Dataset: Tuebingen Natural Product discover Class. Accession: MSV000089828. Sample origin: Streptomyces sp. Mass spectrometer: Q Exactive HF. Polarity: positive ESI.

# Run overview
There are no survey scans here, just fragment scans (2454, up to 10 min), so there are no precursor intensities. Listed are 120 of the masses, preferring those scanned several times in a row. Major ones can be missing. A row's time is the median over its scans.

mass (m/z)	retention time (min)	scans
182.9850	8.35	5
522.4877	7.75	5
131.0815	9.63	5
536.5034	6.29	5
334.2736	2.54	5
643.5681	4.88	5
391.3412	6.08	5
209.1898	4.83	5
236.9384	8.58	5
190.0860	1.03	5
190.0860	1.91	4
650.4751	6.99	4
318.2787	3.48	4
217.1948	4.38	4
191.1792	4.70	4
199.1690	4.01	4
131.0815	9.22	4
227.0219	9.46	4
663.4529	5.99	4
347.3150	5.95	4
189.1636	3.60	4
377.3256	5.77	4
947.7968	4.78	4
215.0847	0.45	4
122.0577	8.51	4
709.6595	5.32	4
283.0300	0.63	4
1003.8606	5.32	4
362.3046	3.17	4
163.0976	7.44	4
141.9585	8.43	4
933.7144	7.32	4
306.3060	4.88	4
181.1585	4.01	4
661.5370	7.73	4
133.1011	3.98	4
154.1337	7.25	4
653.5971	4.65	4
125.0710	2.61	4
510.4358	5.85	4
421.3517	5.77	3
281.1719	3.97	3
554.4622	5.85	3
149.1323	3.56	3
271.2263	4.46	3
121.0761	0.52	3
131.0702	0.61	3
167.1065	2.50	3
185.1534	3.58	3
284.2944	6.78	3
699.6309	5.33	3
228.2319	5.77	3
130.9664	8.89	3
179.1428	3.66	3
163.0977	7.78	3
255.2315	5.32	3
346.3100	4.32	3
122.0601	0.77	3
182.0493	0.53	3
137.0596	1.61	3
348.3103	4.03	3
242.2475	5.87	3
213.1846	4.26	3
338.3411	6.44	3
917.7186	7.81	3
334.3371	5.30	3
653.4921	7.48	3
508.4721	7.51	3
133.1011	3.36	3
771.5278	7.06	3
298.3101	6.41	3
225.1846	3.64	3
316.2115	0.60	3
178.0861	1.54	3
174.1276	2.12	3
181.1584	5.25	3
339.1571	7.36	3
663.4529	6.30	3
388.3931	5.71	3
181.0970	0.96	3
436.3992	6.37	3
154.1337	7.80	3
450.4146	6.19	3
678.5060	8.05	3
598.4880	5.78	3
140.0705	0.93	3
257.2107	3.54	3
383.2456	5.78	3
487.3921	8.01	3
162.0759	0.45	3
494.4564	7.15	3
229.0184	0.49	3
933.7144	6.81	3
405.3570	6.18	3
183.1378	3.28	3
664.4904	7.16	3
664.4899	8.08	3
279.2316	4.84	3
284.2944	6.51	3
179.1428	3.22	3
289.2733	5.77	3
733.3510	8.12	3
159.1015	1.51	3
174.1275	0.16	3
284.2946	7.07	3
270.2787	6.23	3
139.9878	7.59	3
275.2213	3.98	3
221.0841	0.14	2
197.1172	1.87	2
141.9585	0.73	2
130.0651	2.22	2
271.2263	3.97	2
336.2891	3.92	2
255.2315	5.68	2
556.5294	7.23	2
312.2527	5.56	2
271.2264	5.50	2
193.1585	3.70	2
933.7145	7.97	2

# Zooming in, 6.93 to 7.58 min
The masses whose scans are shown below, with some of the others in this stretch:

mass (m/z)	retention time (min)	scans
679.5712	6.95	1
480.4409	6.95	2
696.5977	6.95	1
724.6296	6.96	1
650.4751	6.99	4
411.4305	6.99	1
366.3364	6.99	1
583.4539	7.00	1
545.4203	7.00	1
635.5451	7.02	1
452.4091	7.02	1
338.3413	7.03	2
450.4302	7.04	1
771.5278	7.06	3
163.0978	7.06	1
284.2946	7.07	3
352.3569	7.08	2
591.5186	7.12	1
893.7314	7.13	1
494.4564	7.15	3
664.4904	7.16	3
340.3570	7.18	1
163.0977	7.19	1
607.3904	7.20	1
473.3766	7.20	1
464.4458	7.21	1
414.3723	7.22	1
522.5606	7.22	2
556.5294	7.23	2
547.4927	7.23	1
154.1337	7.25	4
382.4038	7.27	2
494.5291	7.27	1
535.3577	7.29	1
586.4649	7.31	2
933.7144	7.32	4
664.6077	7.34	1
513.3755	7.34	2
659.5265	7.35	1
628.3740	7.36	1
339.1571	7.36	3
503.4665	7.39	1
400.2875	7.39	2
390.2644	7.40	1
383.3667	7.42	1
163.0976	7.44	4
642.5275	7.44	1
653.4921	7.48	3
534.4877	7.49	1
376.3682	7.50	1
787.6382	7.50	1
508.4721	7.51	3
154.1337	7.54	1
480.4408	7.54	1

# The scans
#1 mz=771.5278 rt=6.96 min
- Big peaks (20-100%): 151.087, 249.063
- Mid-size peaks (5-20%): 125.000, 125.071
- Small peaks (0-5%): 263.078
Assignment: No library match. Formula: undetermined. Fragments with one fitting formula: 151.087 C8H11N2O+, 125.071 C6H9N2O+.

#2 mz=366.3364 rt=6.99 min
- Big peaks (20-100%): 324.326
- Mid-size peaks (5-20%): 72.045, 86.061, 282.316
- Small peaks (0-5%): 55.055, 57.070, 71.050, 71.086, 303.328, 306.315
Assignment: Ion formula C23H44NO2+; adduct and structure open.

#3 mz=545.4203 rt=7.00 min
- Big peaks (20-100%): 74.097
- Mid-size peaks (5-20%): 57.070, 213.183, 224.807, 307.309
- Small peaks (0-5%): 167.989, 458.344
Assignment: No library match. Formula: undetermined. Fragments with one fitting formula: 74.097 C4H12N+, 57.070 C4H9+.

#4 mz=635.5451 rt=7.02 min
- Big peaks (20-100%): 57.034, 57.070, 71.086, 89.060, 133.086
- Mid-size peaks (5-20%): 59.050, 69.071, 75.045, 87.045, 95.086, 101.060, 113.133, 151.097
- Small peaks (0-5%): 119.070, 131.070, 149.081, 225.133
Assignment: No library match. Formula: undetermined. Fragments with one fitting formula: 151.097 C6H15O4+, 133.086 C6H13O3+, 113.133 C8H17+, 101.060 C5H9O2+, 95.086 C7H11+, 89.060 C4H9O2+, 87.045 C4H7O2+, 75.045 C3H7O2+, 71.086 C5H11+, 59.050 C3H7O+. Commonly read as 133.086 (polyethylene glycol unit), 89.060 (polyethylene glycol unit), though other structures fit.

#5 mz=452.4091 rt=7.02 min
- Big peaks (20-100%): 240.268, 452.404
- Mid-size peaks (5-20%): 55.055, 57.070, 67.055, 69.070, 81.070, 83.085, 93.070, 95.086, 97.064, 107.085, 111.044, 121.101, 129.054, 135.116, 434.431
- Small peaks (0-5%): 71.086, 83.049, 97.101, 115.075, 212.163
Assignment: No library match. Formula: undetermined. Fragments with one fitting formula: 111.044 C6H7O2+, 97.101 C7H13+, 95.086 C7H11+, 93.070 C7H9+, 83.085 C6H11+, 83.049 C5H7O+, 81.070 C6H9+, 71.086 C5H11+, 69.070 C5H9+, 67.055 C5H7+, 57.070 C4H9+, 55.055 C4H7+.

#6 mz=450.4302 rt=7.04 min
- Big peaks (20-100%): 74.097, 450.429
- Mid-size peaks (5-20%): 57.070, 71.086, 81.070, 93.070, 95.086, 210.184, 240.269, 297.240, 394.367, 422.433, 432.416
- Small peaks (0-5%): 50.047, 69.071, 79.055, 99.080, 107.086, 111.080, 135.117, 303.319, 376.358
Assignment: Best ion formula, uncertain: C29H56NO2+. Confidence 0.58.
Peak assignments:
- 450.429 = precursor
- 376.358 = C25H46NO+ (loss of C4H10O)
- 240.269 = C16H34N+
- 135.117 = C10H15+
- 111.080 = C7H11O+
- 107.086 = C8H11+
- 99.080 = C6H11O+
- 95.086 = C7H11+
- 93.070 = C7H9+
- 81.070 = C6H9+
- 79.055 = C6H7+
- 74.097 = C4H12N+
- 71.086 = C5H11+
- 69.071 = C5H9+
- 57.070 = C4H9+

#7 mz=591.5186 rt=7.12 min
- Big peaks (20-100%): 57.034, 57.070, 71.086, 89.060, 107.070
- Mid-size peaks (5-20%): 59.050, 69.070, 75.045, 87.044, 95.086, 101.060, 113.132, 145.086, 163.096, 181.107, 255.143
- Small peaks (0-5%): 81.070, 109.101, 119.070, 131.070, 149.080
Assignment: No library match. Formula: undetermined. Fragments with one fitting formula: 113.132 C8H17+, 107.070 C4H11O3+, 101.060 C5H9O2+, 95.086 C7H11+, 89.060 C4H9O2+, 87.044 C4H7O2+, 75.045 C3H7O2+, 71.086 C5H11+, 69.070 C5H9+, 59.050 C3H7O+. Commonly read as 89.060 (polyethylene glycol unit), though other structures fit.

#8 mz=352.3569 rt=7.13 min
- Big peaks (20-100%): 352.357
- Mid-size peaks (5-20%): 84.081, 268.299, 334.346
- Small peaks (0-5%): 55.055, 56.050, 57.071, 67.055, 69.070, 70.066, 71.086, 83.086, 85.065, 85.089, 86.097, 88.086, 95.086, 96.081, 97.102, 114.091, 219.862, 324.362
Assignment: Ion C23H46NO+, likely [M+H]+ of C23H45NO; structure open. Confidence 0.74.
Peak assignments:
- 352.357 = precursor
- 324.362 = C22H46N+ (loss of CO)
- 268.299 = C18H38N+ (loss of C5H8O)
- 114.091 = C6H12NO+
- 97.102 = C7H13+
- 96.081 = C6H10N+
- 95.086 = C7H11+
- 86.097 = C5H12N+
- 85.065 = C5H9O+
- 84.081 = C5H10N+
- 83.086 = C6H11+
- 71.086 = C5H11+
- 70.066 = C4H8N+
- 69.070 = C5H9+
- 67.055 = C5H7+
- 57.071 = C4H9+
- 56.050 = C3H6N+
- 55.055 = C4H7+

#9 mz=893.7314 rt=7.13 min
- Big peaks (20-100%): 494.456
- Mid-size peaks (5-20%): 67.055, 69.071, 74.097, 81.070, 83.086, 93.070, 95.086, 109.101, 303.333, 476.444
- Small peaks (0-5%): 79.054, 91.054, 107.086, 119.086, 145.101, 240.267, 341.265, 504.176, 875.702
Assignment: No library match. Formula: undetermined. Fragments with one fitting formula: 95.086 C7H11+, 93.070 C7H9+, 83.086 C6H11+, 81.070 C6H9+, 74.097 C4H12N+, 67.055 C5H7+.

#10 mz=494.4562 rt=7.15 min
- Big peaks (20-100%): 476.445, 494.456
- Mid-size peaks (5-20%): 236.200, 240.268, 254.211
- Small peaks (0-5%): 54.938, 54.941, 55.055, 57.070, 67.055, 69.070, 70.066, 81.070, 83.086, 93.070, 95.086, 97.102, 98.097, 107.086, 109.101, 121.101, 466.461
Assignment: Best ion formula, uncertain: C31H60NO3+. Confidence 0.79.
Peak assignments:
- 494.456 = precursor
- 254.211 = C15H28NO2+
- 240.268 = C16H34N+
- 236.200 = C15H26NO+
- 121.101 = C9H13+
- 109.101 = C8H13+
- 107.086 = C8H11+
- 98.097 = C6H12N+
- 97.102 = C7H13+
- 95.086 = C7H11+
- 93.070 = C7H9+
- 83.086 = C6H11+
- 81.070 = C6H9+
- 70.066 = C4H8N+
- 69.070 = C5H9+
- 67.055 = C5H7+
- 57.070 = C4H9+
- 55.055 = C4H7+

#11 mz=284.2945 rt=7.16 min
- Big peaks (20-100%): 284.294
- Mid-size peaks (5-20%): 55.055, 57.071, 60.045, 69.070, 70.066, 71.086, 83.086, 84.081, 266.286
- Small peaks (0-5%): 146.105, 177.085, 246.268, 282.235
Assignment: Ion C18H38NO+, likely [M+H]+ of C18H37NO; structure open. Confidence 0.86.
Peak assignments:
- 284.294 = precursor
- 266.286 = C18H36N+ (loss of H2O)
- 84.081 = C5H10N+
- 83.086 = C6H11+
- 71.086 = C5H11+
- 70.066 = C4H8N+
- 69.070 = C5H9+
- 60.045 = C2H6NO+
- 57.071 = C4H9+
- 55.055 = C4H7+
Possible structures for C18H37NO [M+H]+ (probability):
- N-octadecylidenehydroxylamine, CCCCCCCCCCCCCCCCCC=NO 0.18
- other 0.82

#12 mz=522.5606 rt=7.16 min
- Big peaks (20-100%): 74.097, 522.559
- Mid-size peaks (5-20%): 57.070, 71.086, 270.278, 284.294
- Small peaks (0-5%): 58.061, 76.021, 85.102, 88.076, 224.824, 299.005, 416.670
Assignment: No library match. Formula: undetermined. Fragments with one fitting formula: 88.076 C4H10NO+, 85.102 C6H13+, 74.097 C4H12N+, 71.086 C5H11+, 57.070 C4H9+.

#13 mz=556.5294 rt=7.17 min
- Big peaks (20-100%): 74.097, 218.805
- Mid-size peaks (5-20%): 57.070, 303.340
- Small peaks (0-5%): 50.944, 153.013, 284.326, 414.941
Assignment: A weak lead: Cer 34:0;O3, C34H69NO4, [M+H]+. This scan alone may not settle the call. Confidence 0.66.
Peak assignments:
- 74.097 = C4H12N+
- 57.070 = C4H9+

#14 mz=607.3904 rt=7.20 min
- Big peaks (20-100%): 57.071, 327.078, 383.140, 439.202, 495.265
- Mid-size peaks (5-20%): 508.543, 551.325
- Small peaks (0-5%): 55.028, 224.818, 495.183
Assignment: Ion C38H56O4P+, likely [M+H]+ of C38H55O4P; structure open.

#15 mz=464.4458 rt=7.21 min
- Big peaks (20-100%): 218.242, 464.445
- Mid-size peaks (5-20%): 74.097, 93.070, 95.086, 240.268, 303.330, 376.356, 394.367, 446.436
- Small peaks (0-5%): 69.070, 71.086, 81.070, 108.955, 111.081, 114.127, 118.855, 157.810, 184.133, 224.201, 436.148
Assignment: Best ion formula, uncertain: C30H58NO2+.

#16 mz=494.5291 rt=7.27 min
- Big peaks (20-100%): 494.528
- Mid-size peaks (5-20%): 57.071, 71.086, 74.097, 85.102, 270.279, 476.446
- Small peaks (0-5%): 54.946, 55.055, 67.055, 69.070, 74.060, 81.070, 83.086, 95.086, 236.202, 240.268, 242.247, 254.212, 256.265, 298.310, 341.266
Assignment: Ion C33H68NO+, likely [M+H]+ of C33H67NO; structure open. Confidence 0.90.
Peak assignments:
- 494.528 = precursor
- 298.310 = C19H40NO+ (loss of C14H28)
- 256.265 = C16H34NO+
- 95.086 = C7H11+
- 85.102 = C6H13+
- 83.086 = C6H11+
- 81.070 = C6H9+
- 74.097 = C4H12N+
- 74.060 = C3H8NO+
- 71.086 = C5H11+
- 69.070 = C5H9+
- 67.055 = C5H7+
- 57.071 = C4H9+
- 55.055 = C4H7+

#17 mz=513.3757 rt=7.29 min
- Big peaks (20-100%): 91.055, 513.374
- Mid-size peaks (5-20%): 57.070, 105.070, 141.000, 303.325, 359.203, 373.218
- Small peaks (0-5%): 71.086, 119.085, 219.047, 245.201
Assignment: Best ion formula, uncertain: C33H53O2S+. Confidence 0.61.
Peak assignments:
- 513.374 = precursor
- 141.000 = C6H5O2S+
- 105.070 = C8H9+
- 91.055 = C7H7+
- 57.070 = C4H9+
Possible structures for C33H52O2S [M+H]+ (probability):
- CCCCCCCCCCCc1ccc(S(=O)(=O)c2ccc(CCCCCCCCCC)cc2)cc1 (in silico) 0.19
- other 0.81

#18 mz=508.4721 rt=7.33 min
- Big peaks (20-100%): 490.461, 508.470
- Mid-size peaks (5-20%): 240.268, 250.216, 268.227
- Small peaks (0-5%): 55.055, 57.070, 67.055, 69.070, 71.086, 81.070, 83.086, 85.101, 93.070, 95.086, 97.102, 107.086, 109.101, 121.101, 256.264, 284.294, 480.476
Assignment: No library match. Formula: undetermined. Fragments with one fitting formula: 121.101 C9H13+, 109.101 C8H13+, 107.086 C8H11+, 97.102 C7H13+, 95.086 C7H11+, 93.070 C7H9+, 85.101 C6H13+, 83.086 C6H11+, 81.070 C6H9+, 71.086 C5H11+, 69.070 C5H9+.

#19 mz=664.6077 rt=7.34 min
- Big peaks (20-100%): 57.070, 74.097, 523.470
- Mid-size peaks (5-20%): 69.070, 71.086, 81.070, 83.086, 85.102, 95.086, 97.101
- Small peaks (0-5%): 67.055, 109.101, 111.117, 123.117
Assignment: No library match. Formula: undetermined. Fragments with one fitting formula: 97.101 C7H13+, 95.086 C7H11+, 85.102 C6H13+, 83.086 C6H11+, 81.070 C6H9+, 74.097 C4H12N+, 71.086 C5H11+, 69.070 C5H9+.

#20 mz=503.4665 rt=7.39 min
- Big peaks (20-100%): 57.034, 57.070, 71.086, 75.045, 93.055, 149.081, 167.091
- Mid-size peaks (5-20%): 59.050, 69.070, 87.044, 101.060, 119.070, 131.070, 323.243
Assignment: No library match. Formula: undetermined. Fragments with one fitting formula: 149.081 C6H13O4+, 131.070 C6H11O3+, 119.070 C5H11O3+, 101.060 C5H9O2+, 93.055 C3H9O3+, 87.044 C4H7O2+, 75.045 C3H7O2+, 71.086 C5H11+, 69.070 C5H9+, 57.034 C3H5O+.

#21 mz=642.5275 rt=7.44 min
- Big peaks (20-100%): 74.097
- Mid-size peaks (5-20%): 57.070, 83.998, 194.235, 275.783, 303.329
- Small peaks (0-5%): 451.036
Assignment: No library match. Formula candidates: C41H72NO2S+, score 0.52. The first would be C41H71NO2S as [M+H]+. Under C41H72NO2S+: peaks explained: 74.097 C4H12N+, 57.070 C4H9+.

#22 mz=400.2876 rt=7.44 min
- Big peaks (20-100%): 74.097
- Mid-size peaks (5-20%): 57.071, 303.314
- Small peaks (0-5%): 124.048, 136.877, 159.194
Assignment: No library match. Formula candidates: C22H42NO3S+, score 0.52. The first would be C22H41NO3S as [M+H]+. Under C22H42NO3S+: fragment formulas: 74.097 C4H12N+, 57.071 C4H9+.

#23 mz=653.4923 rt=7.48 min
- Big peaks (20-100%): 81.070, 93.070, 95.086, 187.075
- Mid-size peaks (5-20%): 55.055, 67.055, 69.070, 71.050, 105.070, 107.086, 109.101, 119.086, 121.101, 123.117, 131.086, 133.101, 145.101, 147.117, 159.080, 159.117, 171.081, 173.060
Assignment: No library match. Formula candidates: C45H65O3+, score 0.74. The first would be C45H64O3 as [M+H]+. Under C45H65O3+: fragments: 187.075 C12H11O2+, 173.060 C11H9O2+, 171.081 C12H11O+, 159.117 C12H15+, 159.080 C11H11O+, 147.117 C11H15+, 145.101 C11H13+, 133.101 C10H13+, 131.086 C10H11+, 123.117 C9H15+, 121.101 C9H13+, 119.086 C9H11+, 109.101 C8H13+, 107.086 C8H11+, 105.070 C8H9+, 95.086 C7H11+, 93.070 C7H9+, 81.070 C6H9+, 71.050 C4H7O+, 69.070 C5H9+, 67.055 C5H7+, 55.055 C4H7+.

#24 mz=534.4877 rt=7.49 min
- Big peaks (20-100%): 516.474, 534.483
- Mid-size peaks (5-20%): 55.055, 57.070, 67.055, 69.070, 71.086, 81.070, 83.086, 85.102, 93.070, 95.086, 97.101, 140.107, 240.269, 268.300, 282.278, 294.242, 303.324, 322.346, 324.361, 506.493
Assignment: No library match. Formula: undetermined. Fragments with one fitting formula: 140.107 C8H14NO+, 97.101 C7H13+, 95.086 C7H11+, 93.070 C7H9+, 85.102 C6H13+, 83.086 C6H11+, 81.070 C6H9+, 71.086 C5H11+, 69.070 C5H9+, 67.055 C5H7+, 57.070 C4H9+.

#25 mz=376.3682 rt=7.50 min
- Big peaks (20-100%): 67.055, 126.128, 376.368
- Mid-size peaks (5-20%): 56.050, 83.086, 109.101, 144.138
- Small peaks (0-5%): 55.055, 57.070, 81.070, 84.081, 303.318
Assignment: Best ion formula, uncertain: C24H46N3+. Confidence 0.58.
Peak assignments:
- 376.368 = precursor
- 126.128 = C8H16N+
- 109.101 = C8H13+
- 83.086 = C6H11+
- 67.055 = C5H7+
- 57.070 = C4H9+
- 56.050 = C3H6N+
- 55.055 = C4H7+
Possible structures for C24H45N3 [M+H]+ (probability):
- 2,4,6-triheptyl-1,3,5-triazine, CCCCCCCc1nc(CCCCCCC)nc(CCCCCCC)n1 0.48
- other 0.52

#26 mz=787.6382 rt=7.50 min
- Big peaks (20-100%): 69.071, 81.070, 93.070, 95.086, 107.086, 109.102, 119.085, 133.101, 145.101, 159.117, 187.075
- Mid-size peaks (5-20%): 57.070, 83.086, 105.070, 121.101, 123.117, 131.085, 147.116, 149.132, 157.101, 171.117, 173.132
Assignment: Best ion formula, uncertain: C56H83O2+. Confidence 0.82. Class: Prenol lipids.
Peak assignments:
- 187.075 = C12H11O2+
- 173.132 = C13H17+
- 171.117 = C13H15+
- 159.117 = C12H15+
- 157.101 = C12H13+
- 149.132 = C11H17+
- 147.116 = C11H15+
- 145.101 = C11H13+
- 133.101 = C10H13+
- 131.085 = C10H11+
- 123.117 = C9H15+
- 121.101 = C9H13+
- 119.085 = C9H11+
- 109.102 = C8H13+
- 107.086 = C8H11+
- 105.070 = C8H9+
- 95.086 = C7H11+
- 93.070 = C7H9+
- 83.086 = C6H11+
- 81.070 = C6H9+
- 69.071 = C5H9+
- 57.070 = C4H9+

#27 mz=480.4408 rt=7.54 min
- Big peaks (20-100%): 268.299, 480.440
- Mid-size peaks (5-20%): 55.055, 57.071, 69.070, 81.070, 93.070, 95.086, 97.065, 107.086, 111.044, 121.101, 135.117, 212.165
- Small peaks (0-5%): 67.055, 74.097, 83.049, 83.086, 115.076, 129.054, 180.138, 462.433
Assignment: Ion C30H58NO3+, likely [M+H]+ of C30H57NO3; structure open. Confidence 0.80.
Peak assignments:
- 480.440 = precursor
- 462.433 = C30H56NO2+ (loss of H2O)
- 268.299 = C18H38N+
- 212.165 = C12H22NO2+
- 180.138 = C11H18NO+
- 135.117 = C10H15+
- 129.054 = C6H9O3+
- 121.101 = C9H13+
- 115.076 = C6H11O2+
- 111.044 = C6H7O2+
- 107.086 = C8H11+
- 97.065 = C6H9O+
- 95.086 = C7H11+
- 93.070 = C7H9+
- 83.086 = C6H11+
- 83.049 = C5H7O+
- 81.070 = C6H9+
- 74.097 = C4H12N+
- 69.070 = C5H9+
- 67.055 = C5H7+
- 57.071 = C4H9+
- 55.055 = C4H7+
Possible structures for C30H57NO3 [M+H]+ (probability):
- CCCCCCCCC=CCCCCCCCCNC(=O)CCCCCCCCCCC(=O)O (in silico) 0.10
- other 0.90

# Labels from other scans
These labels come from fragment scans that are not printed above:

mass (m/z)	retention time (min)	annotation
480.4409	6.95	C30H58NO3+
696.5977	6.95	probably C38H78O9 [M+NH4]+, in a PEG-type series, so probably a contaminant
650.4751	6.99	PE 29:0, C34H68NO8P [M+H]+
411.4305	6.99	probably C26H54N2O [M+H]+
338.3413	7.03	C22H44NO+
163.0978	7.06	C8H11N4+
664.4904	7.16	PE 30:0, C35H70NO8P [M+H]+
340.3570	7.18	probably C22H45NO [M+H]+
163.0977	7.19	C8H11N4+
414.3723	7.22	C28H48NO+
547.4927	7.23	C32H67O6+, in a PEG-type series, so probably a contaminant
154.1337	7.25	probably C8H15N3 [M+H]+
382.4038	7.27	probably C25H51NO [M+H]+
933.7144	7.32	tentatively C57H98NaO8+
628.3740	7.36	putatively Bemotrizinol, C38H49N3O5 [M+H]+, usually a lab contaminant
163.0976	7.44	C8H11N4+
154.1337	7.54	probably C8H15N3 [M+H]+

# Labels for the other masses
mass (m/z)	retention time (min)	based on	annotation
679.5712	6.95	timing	probably [M+H]+ of the molecule that gives 696.5977 (C38H78O9), in a PEG-type series, so probably a contaminant
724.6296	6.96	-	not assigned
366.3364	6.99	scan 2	probably C23H44NO2+
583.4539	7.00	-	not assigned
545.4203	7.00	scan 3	not assigned
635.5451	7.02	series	probably a PEG-type polymer or detergent, in a series with steps of C2H4O
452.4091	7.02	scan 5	not assigned
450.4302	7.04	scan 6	tentatively C29H56NO2+
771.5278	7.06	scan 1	not assigned
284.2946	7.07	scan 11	probably C18H37NO [M+H]+
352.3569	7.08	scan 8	probably C23H45NO [M+H]+
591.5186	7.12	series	probably a PEG-type polymer or detergent, in a series with steps of C2H4O
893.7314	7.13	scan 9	not assigned
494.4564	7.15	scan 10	tentatively C31H60NO3+
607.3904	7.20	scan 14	probably C38H55O4P [M+H]+
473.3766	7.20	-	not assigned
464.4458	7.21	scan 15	tentatively C30H58NO2+
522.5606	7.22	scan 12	not assigned
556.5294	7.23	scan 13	tentatively Cer 34:0;O3, C34H69NO4 [M+H]+
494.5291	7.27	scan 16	probably C33H67NO [M+H]+
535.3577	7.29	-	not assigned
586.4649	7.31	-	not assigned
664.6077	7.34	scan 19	not assigned
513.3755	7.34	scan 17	tentatively C33H53O2S+
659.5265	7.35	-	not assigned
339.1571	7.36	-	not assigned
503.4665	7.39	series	probably a PEG-type polymer or detergent, in a series with steps of C2H4O
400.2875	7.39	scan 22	not assigned
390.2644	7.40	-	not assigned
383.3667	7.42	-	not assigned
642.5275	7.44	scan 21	not assigned
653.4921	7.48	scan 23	not assigned
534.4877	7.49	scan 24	not assigned
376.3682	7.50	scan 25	tentatively C24H46N3+
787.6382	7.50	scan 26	tentatively C56H83O2+
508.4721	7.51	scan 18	not assigned
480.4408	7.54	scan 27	probably C30H57NO3 [M+H]+

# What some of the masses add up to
- At 6.95 min, 2 masses probably come from one molecule, C38H78O9, in a PEG-type series, so probably a contaminant: 696.5977 [M+NH4]+ and 679.5712 [M+H]+.